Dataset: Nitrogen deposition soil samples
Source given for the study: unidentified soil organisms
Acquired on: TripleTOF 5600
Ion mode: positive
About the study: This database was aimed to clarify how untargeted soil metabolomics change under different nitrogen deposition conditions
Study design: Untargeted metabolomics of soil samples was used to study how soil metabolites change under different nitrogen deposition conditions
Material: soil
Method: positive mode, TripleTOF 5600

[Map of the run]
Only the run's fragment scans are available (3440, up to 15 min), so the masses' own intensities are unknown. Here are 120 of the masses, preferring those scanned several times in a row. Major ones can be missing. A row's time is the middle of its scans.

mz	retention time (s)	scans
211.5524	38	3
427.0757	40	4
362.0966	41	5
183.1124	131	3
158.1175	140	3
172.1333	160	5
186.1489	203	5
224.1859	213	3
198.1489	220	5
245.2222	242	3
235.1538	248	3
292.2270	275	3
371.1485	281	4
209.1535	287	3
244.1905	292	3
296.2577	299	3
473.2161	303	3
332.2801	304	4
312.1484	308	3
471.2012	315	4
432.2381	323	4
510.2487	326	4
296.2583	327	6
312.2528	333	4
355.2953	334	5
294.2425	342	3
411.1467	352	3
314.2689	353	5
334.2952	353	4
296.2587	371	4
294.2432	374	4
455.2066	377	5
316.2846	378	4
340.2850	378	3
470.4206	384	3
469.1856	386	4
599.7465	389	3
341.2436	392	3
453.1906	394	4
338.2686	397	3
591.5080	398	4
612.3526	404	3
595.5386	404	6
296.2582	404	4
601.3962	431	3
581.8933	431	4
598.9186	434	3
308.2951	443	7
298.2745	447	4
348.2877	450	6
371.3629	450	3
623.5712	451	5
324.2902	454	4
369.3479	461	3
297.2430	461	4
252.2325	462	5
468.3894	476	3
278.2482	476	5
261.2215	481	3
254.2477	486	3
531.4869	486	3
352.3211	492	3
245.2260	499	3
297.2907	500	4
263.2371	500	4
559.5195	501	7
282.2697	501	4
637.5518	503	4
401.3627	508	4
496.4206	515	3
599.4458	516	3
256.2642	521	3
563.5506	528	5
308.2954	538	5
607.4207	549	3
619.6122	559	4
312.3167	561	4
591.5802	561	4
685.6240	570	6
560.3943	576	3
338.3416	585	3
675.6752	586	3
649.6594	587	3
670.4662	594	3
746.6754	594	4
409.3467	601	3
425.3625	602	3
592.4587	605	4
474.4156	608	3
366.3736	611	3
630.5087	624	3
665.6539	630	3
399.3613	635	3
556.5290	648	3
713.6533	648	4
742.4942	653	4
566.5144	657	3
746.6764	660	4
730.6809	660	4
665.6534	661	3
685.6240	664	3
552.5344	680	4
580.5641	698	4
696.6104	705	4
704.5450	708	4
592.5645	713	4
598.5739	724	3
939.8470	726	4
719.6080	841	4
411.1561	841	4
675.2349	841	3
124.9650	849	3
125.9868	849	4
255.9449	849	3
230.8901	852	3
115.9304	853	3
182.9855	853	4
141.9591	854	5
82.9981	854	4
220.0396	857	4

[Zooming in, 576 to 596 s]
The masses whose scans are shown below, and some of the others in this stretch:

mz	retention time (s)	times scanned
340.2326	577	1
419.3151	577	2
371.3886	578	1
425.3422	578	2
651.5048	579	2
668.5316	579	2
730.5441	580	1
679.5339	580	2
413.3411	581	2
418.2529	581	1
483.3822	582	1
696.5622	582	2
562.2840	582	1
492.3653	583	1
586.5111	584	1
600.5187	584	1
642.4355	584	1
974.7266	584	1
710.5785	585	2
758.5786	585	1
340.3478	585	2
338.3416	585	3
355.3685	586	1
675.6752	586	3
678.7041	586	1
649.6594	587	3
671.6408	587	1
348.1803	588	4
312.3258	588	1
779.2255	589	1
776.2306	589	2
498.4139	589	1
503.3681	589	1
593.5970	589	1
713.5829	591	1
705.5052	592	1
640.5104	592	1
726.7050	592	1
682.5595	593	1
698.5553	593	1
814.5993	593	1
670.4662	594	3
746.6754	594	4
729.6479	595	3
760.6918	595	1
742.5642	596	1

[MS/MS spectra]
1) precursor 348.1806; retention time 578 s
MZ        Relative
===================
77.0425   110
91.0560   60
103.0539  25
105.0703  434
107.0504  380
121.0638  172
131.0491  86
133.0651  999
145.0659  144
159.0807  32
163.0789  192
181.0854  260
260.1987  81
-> Likely formula C19H22O5 ([M+NH4]+, ion C19H26NO5+).
Chance of each structure for C19H22O5 [M+NH4]+: OCC(O)COc1ccc(Cc2ccc(OCC3CO3)cc2)cc1, p=0.14; OCC(O)COc1ccccc1Cc1ccccc1OCC1CO1, p=0.06; OCC(O)COc1ccccc1Cc1ccc(OCC2CO2)cc1, p=0.05; not listed, p=0.75
Peaks: 105.0703 = C8H9+; 107.0504 = C7H7O+; 121.0638 = C8H9O+; 131.0491 = C9H7O+; 133.0651 = C9H9O+; 145.0659 = C10H9O+; 181.0854 = C10H13O3+ (loss of C9H13NO2); 260.1987 = C17H26NO+ (loss of C2O4)

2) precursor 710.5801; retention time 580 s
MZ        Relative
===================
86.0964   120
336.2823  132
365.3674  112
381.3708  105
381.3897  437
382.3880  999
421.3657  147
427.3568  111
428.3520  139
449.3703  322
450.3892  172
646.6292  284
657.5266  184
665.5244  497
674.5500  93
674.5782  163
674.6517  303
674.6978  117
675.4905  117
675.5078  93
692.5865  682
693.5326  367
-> Mass differences fit C2H7N to 665.5244. Fragments with one fitting formula: 86.0964 C5H12N+.

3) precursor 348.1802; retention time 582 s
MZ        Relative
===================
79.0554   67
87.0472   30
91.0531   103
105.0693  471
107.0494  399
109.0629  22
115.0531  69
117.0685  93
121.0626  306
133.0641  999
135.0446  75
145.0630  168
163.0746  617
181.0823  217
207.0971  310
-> Likely formula C19H22O5 ([M+NH4]+, ion C19H26NO5+).
Chance of each structure for C19H22O5 [M+NH4]+: OCC(O)COc1ccc(Cc2ccc(OCC3CO3)cc2)cc1, p=0.14; OCC(O)COc1ccccc1Cc1ccccc1OCC1CO1, p=0.06; OCC(O)COc1ccccc1Cc1ccc(OCC2CO2)cc1, p=0.05; not listed, p=0.75
Peaks: 79.0554 = C6H7+; 91.0531 = C7H7+; 105.0693 = C8H9+; 107.0494 = C7H7O+; 115.0531 = C9H7+; 117.0685 = C9H9+; 133.0641 = C9H9O+; 135.0446 = C8H7O2+; 163.0746 = C10H11O2+ (loss of C9H15NO3)

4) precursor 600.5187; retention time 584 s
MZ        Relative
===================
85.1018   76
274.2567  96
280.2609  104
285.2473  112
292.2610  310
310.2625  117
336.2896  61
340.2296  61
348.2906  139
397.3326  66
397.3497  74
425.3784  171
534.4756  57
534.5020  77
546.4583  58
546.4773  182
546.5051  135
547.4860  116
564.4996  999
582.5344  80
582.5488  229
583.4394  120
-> Mass differences fit 2 H2O to 564.4996. Fragments with one fitting formula: 85.1018 C6H13+.

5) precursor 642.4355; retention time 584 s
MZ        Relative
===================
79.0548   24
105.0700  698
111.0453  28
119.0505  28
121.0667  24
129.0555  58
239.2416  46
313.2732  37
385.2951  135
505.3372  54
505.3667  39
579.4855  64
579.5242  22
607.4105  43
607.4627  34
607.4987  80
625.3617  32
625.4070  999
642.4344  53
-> Tentative composition C38H60NO7+.
Chance of each structure for C38H56O7 [M+NH4]+: CCCCCCCCCCCCCCCC(=O)OCC(O)C1OC(c2ccc(C)cc2)OC2COC(c3ccc(C)cc3)OC21 (in silico), p=0.10; not listed, p=0.90
Peaks: 105.0700 = C8H9+; 129.0555 = C6H9O3+; 385.2951 = C22H41O5+; 625.4070 = C38H57O7+ (loss of NH3); 642.4344 = precursor

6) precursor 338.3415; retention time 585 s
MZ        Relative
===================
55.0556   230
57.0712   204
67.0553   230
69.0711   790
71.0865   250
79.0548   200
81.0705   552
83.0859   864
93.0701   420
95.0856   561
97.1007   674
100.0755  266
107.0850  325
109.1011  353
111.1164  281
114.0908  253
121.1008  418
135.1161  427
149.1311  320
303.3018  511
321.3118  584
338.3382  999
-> Lipid FA 22:1 amide (C22H43NO, [M+H]+), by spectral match. Double-bond position and branching are not determined. Class: fatty acid amide.
Peaks: 55.0556 = C4H7+; 57.0712 = C4H9+; 67.0553 = C5H7+; 69.0711 = C5H9+; 71.0865 = C5H11+; 79.0548 = C6H7+; 81.0705 = C6H9+; 83.0859 = C6H11+; 93.0701 = C7H9+; 95.0856 = C7H11+; 97.1007 = C7H13+; 100.0755 = C5H10NO+; 107.0850 = C8H11+; 109.1011 = C8H13+; 111.1164 = C8H15+; 114.0908 = C6H12NO+; 121.1008 = C9H13+; 135.1161 = C10H15+; 149.1311 = C11H17+; 338.3382 = precursor

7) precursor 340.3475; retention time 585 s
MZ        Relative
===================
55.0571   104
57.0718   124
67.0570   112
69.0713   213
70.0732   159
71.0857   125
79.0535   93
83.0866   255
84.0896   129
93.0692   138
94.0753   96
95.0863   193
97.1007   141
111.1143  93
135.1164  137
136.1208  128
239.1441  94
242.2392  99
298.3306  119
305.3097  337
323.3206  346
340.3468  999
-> Tentative composition C22H44NO+. The selected precursor is its M+2 isotope peak.

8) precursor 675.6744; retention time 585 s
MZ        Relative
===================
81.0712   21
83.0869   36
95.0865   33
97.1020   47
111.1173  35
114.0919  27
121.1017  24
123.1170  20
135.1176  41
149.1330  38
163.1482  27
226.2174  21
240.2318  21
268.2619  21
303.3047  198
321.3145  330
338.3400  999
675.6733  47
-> Elutes with scan 6, and together they fit one molecule, C22H43NO, as [M+H]+ there and [2M+H]+ here. So this ion is probably C44H87N2O2+.
Peaks: 97.1020 = C7H13+; 135.1176 = C10H15+; 303.3047 = C22H39+; 321.3145 = C22H41O+; 338.3400 = C22H44NO+; 675.6733 = precursor

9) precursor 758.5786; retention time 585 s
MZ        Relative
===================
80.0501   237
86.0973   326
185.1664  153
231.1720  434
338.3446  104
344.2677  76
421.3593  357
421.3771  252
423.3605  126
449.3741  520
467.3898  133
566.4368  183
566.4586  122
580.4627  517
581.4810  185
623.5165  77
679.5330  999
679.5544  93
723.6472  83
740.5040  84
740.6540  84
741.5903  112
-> Fragments with one fitting formula: 86.0973 C5H12N+, 80.0501 C5H6N+. Possible markers: 86.0973 (leucine or isoleucine immonium).

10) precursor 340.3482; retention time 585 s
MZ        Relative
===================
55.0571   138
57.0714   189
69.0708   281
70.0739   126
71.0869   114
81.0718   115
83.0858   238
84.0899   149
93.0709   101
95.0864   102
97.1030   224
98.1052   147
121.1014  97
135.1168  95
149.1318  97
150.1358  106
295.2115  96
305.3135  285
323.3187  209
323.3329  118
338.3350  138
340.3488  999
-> Composition C22H44NO+; not identified further. The selected precursor is its M+2 isotope peak.

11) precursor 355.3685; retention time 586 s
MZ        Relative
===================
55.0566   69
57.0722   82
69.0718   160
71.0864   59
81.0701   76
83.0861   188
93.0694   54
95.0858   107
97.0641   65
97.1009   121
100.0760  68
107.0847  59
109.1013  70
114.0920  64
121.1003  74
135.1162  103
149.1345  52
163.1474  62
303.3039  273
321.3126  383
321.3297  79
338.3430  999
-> Elutes with scan 6, and together they fit one molecule, C22H43NO, as [M+H]+ there and [M+NH4]+ here. So this ion is probably C22H47N2O+.
Peaks: 71.0864 = C5H11+; 81.0701 = C6H9+; 83.0861 = C6H11+; 93.0694 = C7H9+; 95.0858 = C7H11+; 97.0641 = C6H9O+; 97.1009 = C7H13+; 100.0760 = C5H10NO+; 107.0847 = C8H11+; 109.1013 = C8H13+; 114.0920 = C6H12NO+; 121.1003 = C9H13+; 135.1162 = C10H15+; 163.1474 = C12H19+; 321.3297 = C21H41N2+; 338.3430 = C22H44NO+ (loss of NH3)

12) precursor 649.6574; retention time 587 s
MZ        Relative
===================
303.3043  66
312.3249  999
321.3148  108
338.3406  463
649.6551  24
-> Tentative composition C42H85N2O2+.
Peaks: 303.3043 = C22H39+; 312.3249 = C20H42NO+; 321.3148 = C22H41O+; 338.3406 = C22H44NO+; 649.6551 = precursor

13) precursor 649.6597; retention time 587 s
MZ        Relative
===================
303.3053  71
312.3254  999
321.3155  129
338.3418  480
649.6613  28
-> Tentative composition C42H85N2O2+.
Peaks: 303.3053 = C22H39+; 312.3254 = C20H42NO+; 321.3155 = C22H41O+; 338.3418 = C22H44NO+; 649.6613 = precursor

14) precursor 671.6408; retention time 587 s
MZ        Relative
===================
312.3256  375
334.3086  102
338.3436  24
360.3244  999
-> Tentative composition C42H84N2NaO2+.
Chance of each structure for C42H84N2O2 [M+Na]+: N-[1-(icosanoylamino)ethyl]icosanamide, CCCCCCCCCCCCCCCCCCCC(=O)NC(C)NC(=O)CCCCCCCCCCCCCCCCCCC, p=0.46; not listed, p=0.54
Peaks: 312.3256 = C20H42NO+

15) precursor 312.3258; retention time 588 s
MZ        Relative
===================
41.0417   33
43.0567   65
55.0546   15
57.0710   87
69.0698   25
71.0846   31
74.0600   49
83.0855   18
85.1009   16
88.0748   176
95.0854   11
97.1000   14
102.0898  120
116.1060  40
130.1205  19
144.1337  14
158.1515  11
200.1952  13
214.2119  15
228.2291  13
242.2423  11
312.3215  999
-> Fragments with one fitting formula: 97.1000 C7H13+, 88.0748 C4H10NO+, 85.1009 C6H13+, 83.0855 C6H11+, 74.0600 C3H8NO+, 71.0846 C5H11+, 69.0698 C5H9+, 57.0710 C4H9+, 55.0546 C4H7+.

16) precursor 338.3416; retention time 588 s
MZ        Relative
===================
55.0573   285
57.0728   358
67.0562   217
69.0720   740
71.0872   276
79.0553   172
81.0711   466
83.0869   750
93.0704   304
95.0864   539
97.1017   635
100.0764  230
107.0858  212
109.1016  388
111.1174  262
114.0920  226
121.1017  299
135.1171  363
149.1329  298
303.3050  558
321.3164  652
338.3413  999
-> Likely formula C22H43NO ([M+H]+, ion C22H44NO+).
Peaks: 79.0553 = C6H7+; 81.0711 = C6H9+; 83.0869 = C6H11+; 93.0704 = C7H9+; 95.0864 = C7H11+; 97.1017 = C7H13+; 100.0764 = C5H10NO+; 107.0858 = C8H11+; 109.1016 = C8H13+; 111.1174 = C8H15+; 114.0920 = C6H12NO+; 121.1017 = C9H13+; 135.1171 = C10H15+; 149.1329 = C11H17+; 303.3050 = C22H39+ (loss of H2O + NH3); 321.3164 = C22H41O+ (loss of NH3); 338.3413 = precursor

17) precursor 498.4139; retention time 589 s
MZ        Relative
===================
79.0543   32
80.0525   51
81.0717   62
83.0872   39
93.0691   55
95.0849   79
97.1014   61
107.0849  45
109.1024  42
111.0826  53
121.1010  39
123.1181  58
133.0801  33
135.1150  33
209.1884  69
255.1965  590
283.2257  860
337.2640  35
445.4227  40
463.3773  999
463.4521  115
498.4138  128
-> [M+NH4]+ of DG 12:1_14:1, C29H52O5 (rule-based lipid annotation).
Peaks: 93.0691 = C7H9+; 95.0849 = C7H11+; 97.1014 = C7H13+; 107.0849 = C8H11+; 109.1024 = C8H13+; 123.1181 = C9H15+; 209.1884 = C14H25O+; 255.1965 = C15H27O3+; 283.2257 = C17H31O3+; 463.3773 = C29H51O4+ (loss of H2O + NH3); 498.4138 = precursor

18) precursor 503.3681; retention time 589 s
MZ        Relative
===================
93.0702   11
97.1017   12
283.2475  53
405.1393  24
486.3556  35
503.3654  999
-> Appears at about the same time as scan 17, and together they fit one molecule, C29H52O5, as [M+NH4]+ there and [M+Na]+ here. Without that clue: Fragments with one fitting formula: 97.1017 C7H13+, 93.0702 C7H9+.

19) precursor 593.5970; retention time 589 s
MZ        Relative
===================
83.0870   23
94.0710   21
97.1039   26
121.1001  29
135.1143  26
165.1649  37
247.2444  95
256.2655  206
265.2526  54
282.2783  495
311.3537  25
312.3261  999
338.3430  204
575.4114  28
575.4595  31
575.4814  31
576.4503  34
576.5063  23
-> Ranked ion formulas (unconfirmed): C38H77N2O2+, score 0.64. The first would be C38H76N2O2 as [M+H]+. Under C38H77N2O2+: fragments: 338.3430 C22H44NO+, 312.3261 C20H42NO+, 282.2783 C18H36NO+, 265.2526 C18H33O+, 256.2655 C16H34NO+, 247.2444 C18H31+.

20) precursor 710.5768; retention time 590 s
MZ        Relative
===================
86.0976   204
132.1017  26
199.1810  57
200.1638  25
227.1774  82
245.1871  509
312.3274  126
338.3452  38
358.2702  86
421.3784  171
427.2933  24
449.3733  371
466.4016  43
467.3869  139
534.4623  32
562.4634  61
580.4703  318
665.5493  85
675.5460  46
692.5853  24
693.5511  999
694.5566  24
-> Tentative composition C39H76N5O6+.
Peaks: 86.0976 = C5H12N+; 199.1810 = C11H23N2O+; 227.1774 = C12H23N2O2+; 245.1871 = C12H25N2O3+; 312.3274 = C20H42NO+; 358.2702 = C18H36N3O4+; 466.4016 = C27H52N3O3+; 467.3869 = C27H51N2O4+; 675.5460 = C39H71N4O5+ (loss of H2O + NH3); 693.5511 = C39H73N4O6+ (loss of NH3)

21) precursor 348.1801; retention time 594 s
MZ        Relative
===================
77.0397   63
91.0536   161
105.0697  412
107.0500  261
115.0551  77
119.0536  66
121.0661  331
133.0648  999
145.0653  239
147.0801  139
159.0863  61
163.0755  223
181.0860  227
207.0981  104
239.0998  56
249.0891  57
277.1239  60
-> Likely formula C19H22O5 ([M+NH4]+, ion C19H26NO5+).
Chance of each structure for C19H22O5 [M+NH4]+: OCC(O)COc1ccc(Cc2ccc(OCC3CO3)cc2)cc1, p=0.14; OCC(O)COc1ccccc1Cc1ccccc1OCC1CO1, p=0.06; OCC(O)COc1ccccc1Cc1ccc(OCC2CO2)cc1, p=0.05; not listed, p=0.75
Peaks: 77.0397 = C6H5+; 91.0536 = C7H7+; 105.0697 = C8H9+; 107.0500 = C7H7O+; 115.0551 = C9H7+; 121.0661 = C8H9O+; 133.0648 = C9H9O+; 145.0653 = C10H9O+; 147.0801 = C10H11O+; 163.0755 = C10H11O2+ (loss of C9H15NO3); 181.0860 = C10H13O3+ (loss of C9H13NO2); 249.0891 = C17H13O2+; 277.1239 = C19H17O2+

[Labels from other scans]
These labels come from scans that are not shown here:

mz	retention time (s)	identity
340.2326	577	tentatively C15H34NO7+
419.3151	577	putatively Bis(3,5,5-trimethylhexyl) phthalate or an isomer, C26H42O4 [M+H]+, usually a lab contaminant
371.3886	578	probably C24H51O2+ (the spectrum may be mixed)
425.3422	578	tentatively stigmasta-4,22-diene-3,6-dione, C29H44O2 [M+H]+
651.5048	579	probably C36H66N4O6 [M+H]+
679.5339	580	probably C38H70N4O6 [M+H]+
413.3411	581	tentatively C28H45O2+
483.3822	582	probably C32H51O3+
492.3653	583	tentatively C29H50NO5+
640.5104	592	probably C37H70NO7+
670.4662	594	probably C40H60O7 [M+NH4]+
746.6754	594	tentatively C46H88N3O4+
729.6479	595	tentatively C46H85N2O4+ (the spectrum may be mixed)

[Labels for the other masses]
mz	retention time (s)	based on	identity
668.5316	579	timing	probably [M+NH4]+ of the molecule that gives 651.5048 (C36H66N4O6)
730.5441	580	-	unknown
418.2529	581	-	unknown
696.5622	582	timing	probably [M+NH4]+ of the molecule that gives 679.5339 (C38H70N4O6)
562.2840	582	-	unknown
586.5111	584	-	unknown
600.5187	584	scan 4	unknown
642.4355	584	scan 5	tentatively C38H60NO7+
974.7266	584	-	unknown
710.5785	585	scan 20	tentatively C39H76N5O6+
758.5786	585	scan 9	unknown
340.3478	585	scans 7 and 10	perhaps an isotope peak of C22H44NO+
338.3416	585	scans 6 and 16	putatively FA 22:1 amide, C22H43NO [M+H]+, usually a lab contaminant
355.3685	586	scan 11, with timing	probably [M+NH4]+ of the molecule that gives 338.3416 (putatively FA 22:1 amide), usually a lab contaminant
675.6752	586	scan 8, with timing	probably [2M+H]+ of the molecule that gives 338.3416 (putatively FA 22:1 amide), usually a lab contaminant
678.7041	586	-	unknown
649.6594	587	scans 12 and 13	tentatively C42H85N2O2+
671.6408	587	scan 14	tentatively C42H84N2NaO2+
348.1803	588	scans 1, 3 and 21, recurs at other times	probably C19H22O5 [M+NH4]+ (perhaps background, or a peak's tail)
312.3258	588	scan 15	unknown
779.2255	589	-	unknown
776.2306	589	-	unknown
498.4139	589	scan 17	DG 12:1_14:1, C29H52O5 [M+NH4]+
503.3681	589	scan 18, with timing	probably [M+Na]+ of the molecule that gives 498.4139 (DG 12:1_14:1)
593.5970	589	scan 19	unknown
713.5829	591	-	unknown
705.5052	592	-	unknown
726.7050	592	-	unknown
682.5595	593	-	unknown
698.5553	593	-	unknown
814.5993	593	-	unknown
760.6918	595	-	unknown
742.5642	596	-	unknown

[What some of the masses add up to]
- At 579 s, 2 masses probably come from one molecule, C36H66N4O6: 651.5048 [M+H]+ and 668.5316 [M+NH4]+.
- At 580 s, 2 masses probably come from one molecule, C38H70N4O6: 679.5339 [M+H]+ and 696.5622 [M+NH4]+.
- At 585 s, 3 masses probably come from one molecule, putatively FA 22:1 amide (C22H43NO), usually a lab contaminant: 338.3416 [M+H]+, 355.3685 [M+NH4]+ and 675.6752 [2M+H]+.
- At 589 s, 2 masses probably come from one molecule, DG 12:1_14:1 (C29H52O5): 498.4139 [M+NH4]+ and 503.3681 [M+Na]+.